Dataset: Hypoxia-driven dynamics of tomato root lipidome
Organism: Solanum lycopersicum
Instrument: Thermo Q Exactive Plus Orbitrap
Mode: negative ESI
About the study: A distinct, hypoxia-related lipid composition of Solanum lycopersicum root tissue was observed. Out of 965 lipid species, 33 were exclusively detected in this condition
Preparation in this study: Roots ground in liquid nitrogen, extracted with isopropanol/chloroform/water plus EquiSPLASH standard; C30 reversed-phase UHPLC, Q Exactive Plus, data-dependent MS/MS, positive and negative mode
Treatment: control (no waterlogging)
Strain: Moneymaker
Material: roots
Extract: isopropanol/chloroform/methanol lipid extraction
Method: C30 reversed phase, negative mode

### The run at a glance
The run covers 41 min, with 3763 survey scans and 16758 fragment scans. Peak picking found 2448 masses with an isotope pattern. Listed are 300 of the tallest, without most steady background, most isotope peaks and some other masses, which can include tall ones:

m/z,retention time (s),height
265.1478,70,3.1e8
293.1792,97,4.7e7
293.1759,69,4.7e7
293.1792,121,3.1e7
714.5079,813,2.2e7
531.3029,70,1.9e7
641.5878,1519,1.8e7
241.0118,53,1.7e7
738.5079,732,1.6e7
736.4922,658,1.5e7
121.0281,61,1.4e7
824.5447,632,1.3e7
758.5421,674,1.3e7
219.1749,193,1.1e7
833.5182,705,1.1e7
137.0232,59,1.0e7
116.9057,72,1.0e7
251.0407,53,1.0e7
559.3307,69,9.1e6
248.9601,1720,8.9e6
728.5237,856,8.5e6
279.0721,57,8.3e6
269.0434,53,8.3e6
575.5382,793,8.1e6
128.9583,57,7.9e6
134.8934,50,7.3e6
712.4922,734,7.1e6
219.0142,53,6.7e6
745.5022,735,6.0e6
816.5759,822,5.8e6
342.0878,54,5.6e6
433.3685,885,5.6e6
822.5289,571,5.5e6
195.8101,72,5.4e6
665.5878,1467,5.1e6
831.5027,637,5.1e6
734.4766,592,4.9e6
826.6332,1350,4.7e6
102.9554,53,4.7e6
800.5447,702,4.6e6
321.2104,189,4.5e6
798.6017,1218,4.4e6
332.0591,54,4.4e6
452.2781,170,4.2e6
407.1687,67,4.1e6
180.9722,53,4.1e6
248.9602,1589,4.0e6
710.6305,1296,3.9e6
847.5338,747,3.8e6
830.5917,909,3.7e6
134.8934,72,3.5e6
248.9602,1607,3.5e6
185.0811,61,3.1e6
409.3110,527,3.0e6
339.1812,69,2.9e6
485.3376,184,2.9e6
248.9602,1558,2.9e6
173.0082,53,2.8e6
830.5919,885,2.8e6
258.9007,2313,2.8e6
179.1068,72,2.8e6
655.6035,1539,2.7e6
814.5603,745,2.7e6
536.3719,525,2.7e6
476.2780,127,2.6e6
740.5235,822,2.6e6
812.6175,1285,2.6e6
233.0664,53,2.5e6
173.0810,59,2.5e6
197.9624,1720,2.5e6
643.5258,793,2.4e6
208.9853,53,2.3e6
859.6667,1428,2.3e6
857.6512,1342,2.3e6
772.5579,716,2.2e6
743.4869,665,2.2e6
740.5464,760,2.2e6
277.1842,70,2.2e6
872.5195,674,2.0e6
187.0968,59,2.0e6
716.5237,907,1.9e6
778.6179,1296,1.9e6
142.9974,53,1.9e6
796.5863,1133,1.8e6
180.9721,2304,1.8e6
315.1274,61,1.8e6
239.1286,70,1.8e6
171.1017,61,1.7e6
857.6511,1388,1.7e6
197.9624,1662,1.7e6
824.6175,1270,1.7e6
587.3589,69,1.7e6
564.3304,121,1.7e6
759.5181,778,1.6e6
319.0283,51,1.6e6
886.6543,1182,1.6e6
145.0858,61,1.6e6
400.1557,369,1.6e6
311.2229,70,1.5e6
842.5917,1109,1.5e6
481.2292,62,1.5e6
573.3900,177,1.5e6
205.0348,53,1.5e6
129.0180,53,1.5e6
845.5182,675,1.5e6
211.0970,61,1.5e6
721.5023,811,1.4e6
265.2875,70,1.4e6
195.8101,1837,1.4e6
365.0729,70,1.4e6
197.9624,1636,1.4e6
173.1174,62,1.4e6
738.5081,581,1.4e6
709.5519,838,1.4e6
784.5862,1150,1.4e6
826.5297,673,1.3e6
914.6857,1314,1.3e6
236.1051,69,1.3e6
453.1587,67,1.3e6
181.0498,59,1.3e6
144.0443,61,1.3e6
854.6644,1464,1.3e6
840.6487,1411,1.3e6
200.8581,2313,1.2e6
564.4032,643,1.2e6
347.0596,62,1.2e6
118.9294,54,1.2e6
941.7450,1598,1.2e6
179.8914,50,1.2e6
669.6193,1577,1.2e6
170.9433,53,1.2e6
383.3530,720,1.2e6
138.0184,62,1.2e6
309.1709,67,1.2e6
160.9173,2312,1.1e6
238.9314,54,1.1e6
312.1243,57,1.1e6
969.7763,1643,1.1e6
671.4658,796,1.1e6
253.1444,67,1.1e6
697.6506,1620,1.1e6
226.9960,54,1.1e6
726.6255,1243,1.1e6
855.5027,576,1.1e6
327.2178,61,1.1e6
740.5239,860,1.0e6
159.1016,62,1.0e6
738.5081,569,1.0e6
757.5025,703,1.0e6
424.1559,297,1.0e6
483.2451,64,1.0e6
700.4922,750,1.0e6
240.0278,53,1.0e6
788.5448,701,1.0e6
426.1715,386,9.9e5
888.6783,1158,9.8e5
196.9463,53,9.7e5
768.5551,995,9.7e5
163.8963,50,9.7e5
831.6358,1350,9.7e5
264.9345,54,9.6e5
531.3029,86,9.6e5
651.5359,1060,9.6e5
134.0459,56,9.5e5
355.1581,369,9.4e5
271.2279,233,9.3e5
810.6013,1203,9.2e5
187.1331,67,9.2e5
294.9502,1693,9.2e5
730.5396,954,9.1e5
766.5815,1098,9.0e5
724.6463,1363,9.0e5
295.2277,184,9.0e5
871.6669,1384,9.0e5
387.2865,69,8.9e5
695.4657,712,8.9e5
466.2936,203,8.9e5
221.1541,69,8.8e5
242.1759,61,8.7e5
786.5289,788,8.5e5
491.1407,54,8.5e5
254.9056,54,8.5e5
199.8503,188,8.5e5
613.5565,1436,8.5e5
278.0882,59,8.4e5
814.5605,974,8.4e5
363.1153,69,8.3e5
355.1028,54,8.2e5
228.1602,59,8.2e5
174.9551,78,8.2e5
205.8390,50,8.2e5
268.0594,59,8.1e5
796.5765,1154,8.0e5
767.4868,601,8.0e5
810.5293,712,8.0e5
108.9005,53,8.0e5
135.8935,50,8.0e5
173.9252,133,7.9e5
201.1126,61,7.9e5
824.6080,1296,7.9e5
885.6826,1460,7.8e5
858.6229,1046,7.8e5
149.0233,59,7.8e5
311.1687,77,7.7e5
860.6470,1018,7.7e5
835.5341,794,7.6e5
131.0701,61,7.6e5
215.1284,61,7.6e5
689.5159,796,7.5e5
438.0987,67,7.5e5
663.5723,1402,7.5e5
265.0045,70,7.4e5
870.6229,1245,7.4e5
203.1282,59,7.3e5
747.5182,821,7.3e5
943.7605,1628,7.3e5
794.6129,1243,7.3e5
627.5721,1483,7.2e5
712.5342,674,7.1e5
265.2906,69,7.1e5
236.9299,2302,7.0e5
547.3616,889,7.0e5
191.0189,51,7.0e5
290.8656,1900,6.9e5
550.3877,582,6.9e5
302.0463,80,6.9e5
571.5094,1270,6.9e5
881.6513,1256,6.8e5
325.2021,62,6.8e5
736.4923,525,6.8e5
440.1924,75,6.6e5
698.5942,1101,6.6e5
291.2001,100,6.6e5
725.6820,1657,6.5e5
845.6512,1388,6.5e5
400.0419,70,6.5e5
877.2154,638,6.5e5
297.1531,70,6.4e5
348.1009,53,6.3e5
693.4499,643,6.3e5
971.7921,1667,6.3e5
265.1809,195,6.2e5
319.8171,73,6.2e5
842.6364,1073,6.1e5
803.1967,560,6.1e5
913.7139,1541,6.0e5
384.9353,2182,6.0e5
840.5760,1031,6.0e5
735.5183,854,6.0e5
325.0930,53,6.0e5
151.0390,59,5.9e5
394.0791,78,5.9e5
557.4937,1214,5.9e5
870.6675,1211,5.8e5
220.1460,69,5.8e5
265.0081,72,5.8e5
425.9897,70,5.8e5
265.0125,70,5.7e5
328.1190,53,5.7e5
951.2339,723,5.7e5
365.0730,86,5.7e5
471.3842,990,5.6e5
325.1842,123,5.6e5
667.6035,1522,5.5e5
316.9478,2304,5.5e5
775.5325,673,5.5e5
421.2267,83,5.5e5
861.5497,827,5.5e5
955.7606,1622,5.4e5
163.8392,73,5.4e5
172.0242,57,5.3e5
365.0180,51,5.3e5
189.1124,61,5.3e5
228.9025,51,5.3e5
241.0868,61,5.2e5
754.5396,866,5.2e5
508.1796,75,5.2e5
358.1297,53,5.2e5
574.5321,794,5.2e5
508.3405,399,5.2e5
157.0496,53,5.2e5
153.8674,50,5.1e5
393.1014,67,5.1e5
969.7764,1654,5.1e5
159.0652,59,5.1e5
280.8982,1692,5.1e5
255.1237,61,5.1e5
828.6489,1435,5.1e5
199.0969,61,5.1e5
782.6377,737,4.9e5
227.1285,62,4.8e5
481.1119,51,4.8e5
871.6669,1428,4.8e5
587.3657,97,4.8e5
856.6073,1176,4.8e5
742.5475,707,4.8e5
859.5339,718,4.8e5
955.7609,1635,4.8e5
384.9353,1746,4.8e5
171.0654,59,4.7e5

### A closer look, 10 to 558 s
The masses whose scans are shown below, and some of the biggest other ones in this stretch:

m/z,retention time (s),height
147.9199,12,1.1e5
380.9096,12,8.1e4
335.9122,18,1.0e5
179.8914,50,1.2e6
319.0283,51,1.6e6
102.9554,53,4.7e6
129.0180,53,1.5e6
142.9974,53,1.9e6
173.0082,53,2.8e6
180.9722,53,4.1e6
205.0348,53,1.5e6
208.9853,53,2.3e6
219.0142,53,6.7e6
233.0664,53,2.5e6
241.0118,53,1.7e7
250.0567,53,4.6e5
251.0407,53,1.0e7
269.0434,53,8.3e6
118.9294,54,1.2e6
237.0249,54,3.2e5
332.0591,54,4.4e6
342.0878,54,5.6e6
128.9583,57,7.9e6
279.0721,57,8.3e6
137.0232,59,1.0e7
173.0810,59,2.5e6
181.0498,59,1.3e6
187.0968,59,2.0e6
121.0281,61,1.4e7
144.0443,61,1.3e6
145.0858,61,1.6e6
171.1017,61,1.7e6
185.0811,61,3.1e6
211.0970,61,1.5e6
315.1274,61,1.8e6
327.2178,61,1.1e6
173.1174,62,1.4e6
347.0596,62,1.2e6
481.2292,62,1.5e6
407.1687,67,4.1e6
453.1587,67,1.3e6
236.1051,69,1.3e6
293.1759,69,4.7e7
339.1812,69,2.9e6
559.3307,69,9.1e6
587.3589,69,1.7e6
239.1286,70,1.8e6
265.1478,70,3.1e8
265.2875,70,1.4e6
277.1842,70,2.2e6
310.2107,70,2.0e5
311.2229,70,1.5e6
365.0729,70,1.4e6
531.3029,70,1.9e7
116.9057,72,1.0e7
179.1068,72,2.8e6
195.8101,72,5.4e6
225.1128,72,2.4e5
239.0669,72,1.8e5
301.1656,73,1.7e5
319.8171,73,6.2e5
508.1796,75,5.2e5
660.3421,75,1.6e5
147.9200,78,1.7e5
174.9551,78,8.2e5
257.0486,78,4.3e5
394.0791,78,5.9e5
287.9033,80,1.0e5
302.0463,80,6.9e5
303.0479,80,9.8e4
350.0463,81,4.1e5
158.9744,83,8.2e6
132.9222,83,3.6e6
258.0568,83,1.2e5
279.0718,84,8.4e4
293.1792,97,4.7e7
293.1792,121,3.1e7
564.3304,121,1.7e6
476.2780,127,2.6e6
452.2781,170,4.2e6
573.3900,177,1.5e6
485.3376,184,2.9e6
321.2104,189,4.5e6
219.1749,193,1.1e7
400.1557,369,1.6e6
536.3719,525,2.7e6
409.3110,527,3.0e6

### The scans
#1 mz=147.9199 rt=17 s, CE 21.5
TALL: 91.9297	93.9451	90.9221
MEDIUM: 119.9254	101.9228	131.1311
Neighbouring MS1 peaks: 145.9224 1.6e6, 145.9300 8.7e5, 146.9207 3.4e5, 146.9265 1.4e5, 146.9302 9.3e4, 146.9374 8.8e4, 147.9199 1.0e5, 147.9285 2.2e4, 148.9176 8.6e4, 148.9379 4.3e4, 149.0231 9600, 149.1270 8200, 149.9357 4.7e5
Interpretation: Reads as inorganic or metal-containing ion. Estimated probability 0.80.

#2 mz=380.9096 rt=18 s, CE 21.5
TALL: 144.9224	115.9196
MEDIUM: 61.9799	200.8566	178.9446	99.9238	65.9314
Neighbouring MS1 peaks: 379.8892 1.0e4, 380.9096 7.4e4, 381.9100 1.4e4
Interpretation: Reads as inorganic or metal-containing ion. Estimated probability 0.80.

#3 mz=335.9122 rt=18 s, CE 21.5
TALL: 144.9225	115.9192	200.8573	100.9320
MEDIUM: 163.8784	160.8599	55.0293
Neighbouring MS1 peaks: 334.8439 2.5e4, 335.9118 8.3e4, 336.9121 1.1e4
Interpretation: Reads as inorganic or metal-containing ion. Estimated probability 0.80.

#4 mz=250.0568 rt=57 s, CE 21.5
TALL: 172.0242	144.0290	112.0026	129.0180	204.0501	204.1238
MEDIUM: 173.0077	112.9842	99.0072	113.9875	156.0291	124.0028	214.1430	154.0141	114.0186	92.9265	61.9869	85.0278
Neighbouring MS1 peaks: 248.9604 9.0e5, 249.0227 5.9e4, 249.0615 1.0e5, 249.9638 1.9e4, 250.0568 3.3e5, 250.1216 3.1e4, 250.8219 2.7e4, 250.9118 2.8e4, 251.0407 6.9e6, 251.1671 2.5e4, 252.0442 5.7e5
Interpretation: Losses from the precursor: CH2O2 to 204.0501. Formula: undetermined. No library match.

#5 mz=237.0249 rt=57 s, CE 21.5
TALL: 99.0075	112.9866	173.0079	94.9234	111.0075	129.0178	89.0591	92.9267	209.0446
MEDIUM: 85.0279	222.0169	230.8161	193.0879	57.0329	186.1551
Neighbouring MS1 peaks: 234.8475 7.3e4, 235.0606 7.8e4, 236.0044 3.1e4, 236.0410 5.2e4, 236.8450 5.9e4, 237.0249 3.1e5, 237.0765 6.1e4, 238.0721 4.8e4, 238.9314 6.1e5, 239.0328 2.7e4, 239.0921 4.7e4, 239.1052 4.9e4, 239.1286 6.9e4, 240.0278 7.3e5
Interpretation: The ion is C7H9O9-. This ion alone may not settle the call.

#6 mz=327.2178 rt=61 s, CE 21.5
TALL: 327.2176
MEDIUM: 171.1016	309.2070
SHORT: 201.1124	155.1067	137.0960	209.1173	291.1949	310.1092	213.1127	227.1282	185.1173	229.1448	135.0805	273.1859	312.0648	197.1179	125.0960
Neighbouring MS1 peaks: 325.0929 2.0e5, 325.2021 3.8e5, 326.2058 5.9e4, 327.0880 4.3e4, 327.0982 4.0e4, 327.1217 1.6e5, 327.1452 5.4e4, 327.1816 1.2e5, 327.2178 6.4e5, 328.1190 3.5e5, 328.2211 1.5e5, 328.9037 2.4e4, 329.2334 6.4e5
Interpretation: The ion is C18H31O5-. Estimated probability 1.00.
Annotated peaks: 327.2176 = precursor; 309.2070 = C18H29O4- (loss of H2O); 229.1448 = C12H21O4- (loss of C6H10O); 227.1282 = C12H19O4-; 213.1127 = C11H17O4-; 209.1173 = C12H17O3-; 201.1124 = C10H17O4-; 185.1173 = C10H17O3-; 171.1016 = C9H15O3-; 155.1067 = C9H15O2-; 135.0805 = C9H11O-

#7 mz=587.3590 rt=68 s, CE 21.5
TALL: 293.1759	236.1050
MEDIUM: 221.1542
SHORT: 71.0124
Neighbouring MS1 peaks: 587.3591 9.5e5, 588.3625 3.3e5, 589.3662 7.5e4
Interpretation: Ion formula probably C34H51O8-. Estimated probability 0.77.
Annotated peaks: 293.1759 = C17H25O4-; 236.1050 = C13H16O4-•; 221.1542 = C14H21O2-

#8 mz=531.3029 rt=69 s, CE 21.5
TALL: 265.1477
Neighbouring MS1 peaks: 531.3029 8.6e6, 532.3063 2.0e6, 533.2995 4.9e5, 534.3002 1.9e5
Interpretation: The ion is C24H51O8S2-. This ion alone may not settle the call. Estimated probability 0.98.
Annotated peaks: 265.1477 = C12H25O4S-

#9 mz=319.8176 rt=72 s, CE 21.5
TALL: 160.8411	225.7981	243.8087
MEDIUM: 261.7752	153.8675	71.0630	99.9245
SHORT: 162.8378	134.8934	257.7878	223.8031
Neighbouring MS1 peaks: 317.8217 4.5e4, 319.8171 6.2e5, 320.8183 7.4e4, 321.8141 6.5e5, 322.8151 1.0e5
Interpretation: Reads as inorganic or metal-containing ion. Estimated probability 0.80.

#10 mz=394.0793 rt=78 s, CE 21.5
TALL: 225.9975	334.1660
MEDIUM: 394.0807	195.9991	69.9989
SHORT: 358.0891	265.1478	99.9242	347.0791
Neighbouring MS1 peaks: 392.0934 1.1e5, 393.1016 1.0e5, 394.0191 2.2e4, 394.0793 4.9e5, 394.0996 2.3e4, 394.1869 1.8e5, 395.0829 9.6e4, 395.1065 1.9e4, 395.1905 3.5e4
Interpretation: Ion C18H12N5O6-, likely [M-H]- of C18H13N5O6; structure open. Estimated probability 0.92.
Structure candidates for C18H13N5O6 [M-H]-, most likely first: 0.48 1,1-Diphenyl-2-picrylhydrazine, O=[N+]([O-])c1cc([N+](=O)[O-])c(NN(c2ccccc2)c2ccccc2)c([N+](=O)[O-])c1; 0.13 1-(2-phenylphenyl)-2-(2,4,6-trinitrophenyl)hydrazine, O=[N+]([O-])c1cc([N+](=O)[O-])c(NNc2ccccc2-c2ccccc2)c([N+](=O)[O-])c1; 0.39 none of these

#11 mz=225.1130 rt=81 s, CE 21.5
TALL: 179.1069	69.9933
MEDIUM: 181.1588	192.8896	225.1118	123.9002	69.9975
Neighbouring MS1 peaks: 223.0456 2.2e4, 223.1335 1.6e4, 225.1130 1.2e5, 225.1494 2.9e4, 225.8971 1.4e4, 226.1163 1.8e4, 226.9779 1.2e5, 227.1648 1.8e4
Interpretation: Ion formula probably C12H17O4-. A better scan would help confirm this. Estimated probability 0.83.
Annotated peaks: 225.1118 = precursor; 179.1069 = C11H15O2- (loss of CH2O2)

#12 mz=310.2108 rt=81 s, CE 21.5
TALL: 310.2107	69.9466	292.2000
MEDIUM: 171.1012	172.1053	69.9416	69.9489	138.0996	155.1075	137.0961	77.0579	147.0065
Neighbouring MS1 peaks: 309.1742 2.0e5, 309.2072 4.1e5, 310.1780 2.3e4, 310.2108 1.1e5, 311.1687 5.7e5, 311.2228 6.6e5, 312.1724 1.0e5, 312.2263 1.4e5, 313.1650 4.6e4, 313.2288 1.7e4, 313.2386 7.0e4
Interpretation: The ion is C18H29O4-. The selected precursor is its M+1 isotope peak.

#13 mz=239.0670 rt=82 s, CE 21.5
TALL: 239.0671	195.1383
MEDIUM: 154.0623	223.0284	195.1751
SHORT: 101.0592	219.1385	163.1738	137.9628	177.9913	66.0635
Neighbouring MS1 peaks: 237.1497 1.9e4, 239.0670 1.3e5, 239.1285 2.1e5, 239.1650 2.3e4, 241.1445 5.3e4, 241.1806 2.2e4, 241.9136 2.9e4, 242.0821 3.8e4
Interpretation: Ion formula probably C10H11N2O5-. A better scan would help confirm this. The spectrum may be mixed.

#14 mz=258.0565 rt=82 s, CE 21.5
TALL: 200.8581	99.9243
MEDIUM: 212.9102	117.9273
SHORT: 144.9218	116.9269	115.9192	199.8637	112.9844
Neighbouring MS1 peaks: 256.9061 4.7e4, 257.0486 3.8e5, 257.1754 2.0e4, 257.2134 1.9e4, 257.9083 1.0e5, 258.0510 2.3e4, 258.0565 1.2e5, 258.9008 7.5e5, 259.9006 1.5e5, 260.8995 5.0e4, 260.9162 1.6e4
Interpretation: Reads as inorganic or metal-containing ion. Estimated probability 0.80. The spectrum may be mixed.

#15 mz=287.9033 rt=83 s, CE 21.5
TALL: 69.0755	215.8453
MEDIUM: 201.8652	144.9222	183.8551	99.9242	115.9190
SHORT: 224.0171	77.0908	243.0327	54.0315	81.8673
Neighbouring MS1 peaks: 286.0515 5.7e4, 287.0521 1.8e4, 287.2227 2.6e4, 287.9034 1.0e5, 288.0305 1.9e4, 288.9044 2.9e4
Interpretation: Reads as inorganic or metal-containing ion. A better scan would help confirm this. Estimated probability 0.78.

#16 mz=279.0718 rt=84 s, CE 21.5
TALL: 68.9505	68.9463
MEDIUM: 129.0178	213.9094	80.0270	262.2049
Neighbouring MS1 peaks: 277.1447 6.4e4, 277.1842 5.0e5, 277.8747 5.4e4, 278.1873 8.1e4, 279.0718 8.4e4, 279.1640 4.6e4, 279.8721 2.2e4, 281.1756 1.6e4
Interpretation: The ion is C10H15O9-. A better scan would help confirm this. Some main peaks are unassigned, so the spectrum may be mixed.

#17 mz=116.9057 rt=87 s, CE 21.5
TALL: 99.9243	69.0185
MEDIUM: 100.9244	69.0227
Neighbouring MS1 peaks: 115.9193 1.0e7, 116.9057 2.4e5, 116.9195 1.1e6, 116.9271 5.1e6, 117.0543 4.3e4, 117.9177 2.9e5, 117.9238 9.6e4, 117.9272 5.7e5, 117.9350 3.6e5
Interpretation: Reads as inorganic or metal-containing ion. Estimated probability 0.65. The spectrum may be mixed.

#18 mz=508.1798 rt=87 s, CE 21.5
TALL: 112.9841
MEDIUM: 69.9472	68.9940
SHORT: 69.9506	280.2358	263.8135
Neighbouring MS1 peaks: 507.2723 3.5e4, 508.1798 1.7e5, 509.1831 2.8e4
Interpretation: Ion formula probably C22H31NNaO11-. This ion alone may not settle the call.

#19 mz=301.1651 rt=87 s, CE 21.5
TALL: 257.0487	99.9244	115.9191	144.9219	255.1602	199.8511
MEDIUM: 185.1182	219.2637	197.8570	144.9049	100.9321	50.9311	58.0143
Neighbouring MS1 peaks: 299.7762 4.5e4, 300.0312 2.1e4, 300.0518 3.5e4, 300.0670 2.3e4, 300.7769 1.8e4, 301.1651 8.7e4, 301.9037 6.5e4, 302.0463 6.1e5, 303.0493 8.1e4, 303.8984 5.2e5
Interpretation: The ion is C15H25O6-. Some main peaks are unassigned, so the spectrum may be mixed.

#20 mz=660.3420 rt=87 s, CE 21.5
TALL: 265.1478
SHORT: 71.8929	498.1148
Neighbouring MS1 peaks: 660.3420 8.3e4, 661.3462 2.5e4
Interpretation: Ranked ion formulas (unconfirmed): C32H54NO11S- 0.65. Top candidate: [M-H]- of C32H55NO11S. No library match.

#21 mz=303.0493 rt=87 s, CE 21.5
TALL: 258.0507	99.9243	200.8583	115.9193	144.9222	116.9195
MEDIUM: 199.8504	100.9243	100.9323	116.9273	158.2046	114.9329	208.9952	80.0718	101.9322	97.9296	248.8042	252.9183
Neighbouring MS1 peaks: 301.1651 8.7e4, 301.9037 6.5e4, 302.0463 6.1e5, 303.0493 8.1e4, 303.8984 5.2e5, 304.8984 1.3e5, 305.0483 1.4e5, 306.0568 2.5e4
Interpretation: Reads as inorganic or metal-containing ion. Estimated probability 0.80.

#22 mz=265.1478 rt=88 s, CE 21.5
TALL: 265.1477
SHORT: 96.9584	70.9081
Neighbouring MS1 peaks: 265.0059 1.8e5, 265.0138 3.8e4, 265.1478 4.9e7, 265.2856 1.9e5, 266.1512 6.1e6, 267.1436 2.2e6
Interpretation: The ion is C12H25O4S-. A better scan would help confirm this.

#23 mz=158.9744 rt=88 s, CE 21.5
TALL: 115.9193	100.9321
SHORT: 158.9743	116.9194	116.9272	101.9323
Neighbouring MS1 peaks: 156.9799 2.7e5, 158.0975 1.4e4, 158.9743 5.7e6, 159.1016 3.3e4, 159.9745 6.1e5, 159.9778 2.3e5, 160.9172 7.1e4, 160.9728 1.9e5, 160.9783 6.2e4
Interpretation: Reads as inorganic or metal-containing ion. Estimated probability 0.80.

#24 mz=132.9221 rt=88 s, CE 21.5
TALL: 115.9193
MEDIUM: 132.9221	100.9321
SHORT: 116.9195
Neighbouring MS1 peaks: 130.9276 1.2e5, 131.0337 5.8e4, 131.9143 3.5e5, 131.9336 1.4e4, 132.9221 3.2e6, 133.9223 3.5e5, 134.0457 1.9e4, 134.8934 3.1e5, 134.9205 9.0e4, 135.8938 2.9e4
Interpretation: Reads as inorganic or metal-containing ion. A better scan would help confirm this. Estimated probability 0.77.

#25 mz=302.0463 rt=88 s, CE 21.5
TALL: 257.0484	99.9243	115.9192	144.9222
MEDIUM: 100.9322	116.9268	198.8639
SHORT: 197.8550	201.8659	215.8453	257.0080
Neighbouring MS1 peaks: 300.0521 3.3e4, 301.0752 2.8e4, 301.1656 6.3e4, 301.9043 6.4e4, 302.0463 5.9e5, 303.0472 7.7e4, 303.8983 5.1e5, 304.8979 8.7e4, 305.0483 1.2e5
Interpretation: Reads as inorganic or metal-containing ion. Estimated probability 0.80.

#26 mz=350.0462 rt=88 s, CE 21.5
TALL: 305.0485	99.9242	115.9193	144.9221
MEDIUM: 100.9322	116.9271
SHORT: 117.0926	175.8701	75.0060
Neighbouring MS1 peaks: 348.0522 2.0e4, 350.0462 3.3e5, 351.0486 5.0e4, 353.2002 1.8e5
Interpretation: Reads as inorganic or metal-containing ion. Estimated probability 0.80.

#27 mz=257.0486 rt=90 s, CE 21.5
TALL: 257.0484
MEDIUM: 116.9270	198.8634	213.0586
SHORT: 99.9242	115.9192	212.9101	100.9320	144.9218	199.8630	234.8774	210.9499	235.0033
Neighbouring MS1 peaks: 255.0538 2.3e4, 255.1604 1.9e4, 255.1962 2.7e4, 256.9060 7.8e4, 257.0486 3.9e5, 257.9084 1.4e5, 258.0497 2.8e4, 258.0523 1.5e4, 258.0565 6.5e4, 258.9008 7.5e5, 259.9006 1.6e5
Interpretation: Reads as inorganic or metal-containing ion. Estimated probability 0.80.

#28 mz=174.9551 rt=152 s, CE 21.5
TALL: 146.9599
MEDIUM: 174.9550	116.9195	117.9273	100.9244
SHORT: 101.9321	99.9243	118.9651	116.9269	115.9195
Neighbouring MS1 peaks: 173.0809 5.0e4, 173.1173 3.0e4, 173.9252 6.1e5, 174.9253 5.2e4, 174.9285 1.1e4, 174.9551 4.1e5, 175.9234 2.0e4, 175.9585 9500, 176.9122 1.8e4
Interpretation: Reads as inorganic or metal-containing ion. Estimated probability 0.80.

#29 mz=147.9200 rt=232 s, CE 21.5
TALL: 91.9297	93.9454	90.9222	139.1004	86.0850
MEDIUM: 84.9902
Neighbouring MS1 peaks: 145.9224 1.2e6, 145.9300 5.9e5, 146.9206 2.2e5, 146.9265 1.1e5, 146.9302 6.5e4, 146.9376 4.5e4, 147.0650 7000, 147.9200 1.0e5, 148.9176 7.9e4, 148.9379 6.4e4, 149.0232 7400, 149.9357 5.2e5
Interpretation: Reads as inorganic or metal-containing ion. A better scan would help confirm this. Estimated probability 0.78.

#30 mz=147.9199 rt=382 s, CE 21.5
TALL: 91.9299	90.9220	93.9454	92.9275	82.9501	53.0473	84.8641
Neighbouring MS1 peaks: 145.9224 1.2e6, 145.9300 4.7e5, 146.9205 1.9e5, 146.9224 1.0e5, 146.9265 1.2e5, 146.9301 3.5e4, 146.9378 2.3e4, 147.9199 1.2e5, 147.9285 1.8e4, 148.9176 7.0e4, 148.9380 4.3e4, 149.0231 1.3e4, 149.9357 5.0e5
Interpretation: Reads as inorganic or metal-containing ion. A better scan would help confirm this. Estimated probability 0.78.

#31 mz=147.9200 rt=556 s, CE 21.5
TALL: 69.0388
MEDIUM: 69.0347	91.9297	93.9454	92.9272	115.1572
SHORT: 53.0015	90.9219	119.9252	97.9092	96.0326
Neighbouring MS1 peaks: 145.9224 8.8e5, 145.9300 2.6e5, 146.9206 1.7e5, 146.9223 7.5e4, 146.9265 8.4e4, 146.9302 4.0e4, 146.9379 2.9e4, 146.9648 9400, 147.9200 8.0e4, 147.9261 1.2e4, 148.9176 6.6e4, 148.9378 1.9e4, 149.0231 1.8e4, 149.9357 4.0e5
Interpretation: Reads as inorganic or metal-containing ion. A better scan would help confirm this. Estimated probability 0.78.

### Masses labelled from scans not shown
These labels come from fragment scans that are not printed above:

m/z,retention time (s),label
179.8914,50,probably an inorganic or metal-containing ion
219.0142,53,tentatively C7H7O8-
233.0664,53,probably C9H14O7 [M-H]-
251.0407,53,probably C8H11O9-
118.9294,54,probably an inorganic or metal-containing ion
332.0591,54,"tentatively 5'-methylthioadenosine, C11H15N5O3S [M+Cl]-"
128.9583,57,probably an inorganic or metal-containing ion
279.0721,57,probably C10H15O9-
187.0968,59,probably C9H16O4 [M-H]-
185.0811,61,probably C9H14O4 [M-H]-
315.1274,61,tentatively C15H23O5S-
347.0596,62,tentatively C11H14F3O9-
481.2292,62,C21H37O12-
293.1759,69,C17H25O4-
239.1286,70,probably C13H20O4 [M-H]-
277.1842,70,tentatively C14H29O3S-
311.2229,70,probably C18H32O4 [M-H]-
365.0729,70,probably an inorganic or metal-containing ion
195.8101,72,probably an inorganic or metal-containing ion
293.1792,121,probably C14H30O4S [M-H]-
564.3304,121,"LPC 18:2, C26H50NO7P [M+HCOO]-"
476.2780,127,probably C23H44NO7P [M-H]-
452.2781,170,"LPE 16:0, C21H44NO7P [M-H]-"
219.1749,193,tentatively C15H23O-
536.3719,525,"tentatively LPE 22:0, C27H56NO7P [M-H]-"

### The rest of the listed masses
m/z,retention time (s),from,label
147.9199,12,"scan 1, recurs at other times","probably an inorganic or metal-containing ion (perhaps background, or a peak's tail)"
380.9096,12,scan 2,probably an inorganic or metal-containing ion
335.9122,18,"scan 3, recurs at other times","probably an inorganic or metal-containing ion (perhaps background, or a peak's tail)"
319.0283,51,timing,probably [M+HCOO+HCOONa]- of the molecule that gives 251.0407 (C7H10O7)
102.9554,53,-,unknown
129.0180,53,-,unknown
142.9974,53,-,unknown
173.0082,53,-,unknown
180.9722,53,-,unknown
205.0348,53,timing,probably [M-H]- of the molecule that gives 251.0407 (C7H10O7)
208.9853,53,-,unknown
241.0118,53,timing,probably [M+Cl]- of the molecule that gives 251.0407 (C7H10O7)
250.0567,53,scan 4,unknown
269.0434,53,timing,probably [M+Cl]- of the molecule that gives 233.0664 (C9H14O7)
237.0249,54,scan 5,probably C7H9O9-
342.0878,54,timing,probably [M+HCOO]- of the molecule that gives 332.0591 (tentatively 5'-methylthioadenosine)
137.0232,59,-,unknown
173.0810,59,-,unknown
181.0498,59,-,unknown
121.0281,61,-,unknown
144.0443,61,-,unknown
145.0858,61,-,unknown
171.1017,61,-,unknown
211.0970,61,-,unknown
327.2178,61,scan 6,C18H31O5-
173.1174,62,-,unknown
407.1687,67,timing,probably [M+CF3COO]- of the molecule that gives 293.1759 (C17H26O4)
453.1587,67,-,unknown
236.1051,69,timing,probably an in-source fragment of the molecule that gives 587.3589 (tentatively C34H51O8-)
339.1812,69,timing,probably [M+HCOO]- of the molecule that gives 293.1759 (C17H26O4)
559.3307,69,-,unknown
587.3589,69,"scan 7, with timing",probably [2M-H]- of the molecule that gives 293.1759 (C17H26O4)
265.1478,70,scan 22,probably C12H25O4S-
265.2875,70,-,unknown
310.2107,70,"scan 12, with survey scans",probably an isotope peak of 309.2072
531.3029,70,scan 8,probably C24H51O8S2-
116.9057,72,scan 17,probably an inorganic or metal-containing ion
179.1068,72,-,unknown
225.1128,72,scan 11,tentatively C12H17O4-
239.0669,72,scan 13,tentatively C10H11N2O5- (the spectrum may be mixed)
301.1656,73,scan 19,probably C15H25O6- (the spectrum may be mixed)
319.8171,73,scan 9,probably an inorganic or metal-containing ion
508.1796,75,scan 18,tentatively C22H31NNaO11-
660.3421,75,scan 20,unknown
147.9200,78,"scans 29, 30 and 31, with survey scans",probably an isotope peak of 144.9222
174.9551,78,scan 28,probably an inorganic or metal-containing ion
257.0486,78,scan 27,probably an inorganic or metal-containing ion
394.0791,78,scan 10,probably C18H13N5O6 [M-H]-
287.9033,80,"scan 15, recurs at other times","probably an inorganic or metal-containing ion (perhaps background, or a peak's tail)"
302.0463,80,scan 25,probably an inorganic or metal-containing ion
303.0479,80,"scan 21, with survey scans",probably an isotope peak of 302.0463
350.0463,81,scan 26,probably an inorganic or metal-containing ion
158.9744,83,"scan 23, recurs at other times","probably an inorganic or metal-containing ion (perhaps background, or a peak's tail)"
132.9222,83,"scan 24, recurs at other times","probably an inorganic or metal-containing ion (perhaps background, or a peak's tail)"
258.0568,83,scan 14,probably an inorganic or metal-containing ion
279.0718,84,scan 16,probably C10H15O9- (the spectrum may be mixed)
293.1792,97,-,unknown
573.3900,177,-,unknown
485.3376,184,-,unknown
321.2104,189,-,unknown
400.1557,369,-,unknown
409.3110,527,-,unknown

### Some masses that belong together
- At 53 s, 2 masses probably come from one molecule, C9H14O7: 233.0664 [M-H]- and 269.0434 [M+Cl]-.
- At 53 s, 4 masses probably come from one molecule, C7H10O7: 251.0407 [M+HCOO]-, 205.0348 [M-H]-, 241.0118 [M+Cl]- and 319.0283 [M+HCOO+HCOONa]-.
- At 54 s, 2 masses probably come from one molecule, tentatively 5'-methylthioadenosine (C11H15N5O3S): 332.0591 [M+Cl]- and 342.0878 [M+HCOO]-.
- At 69 s, 4 masses probably come from one molecule, C17H26O4: 293.1759 [M-H]-, 339.1812 [M+HCOO]-, 407.1687 [M+CF3COO]- and 587.3589 [2M-H]-.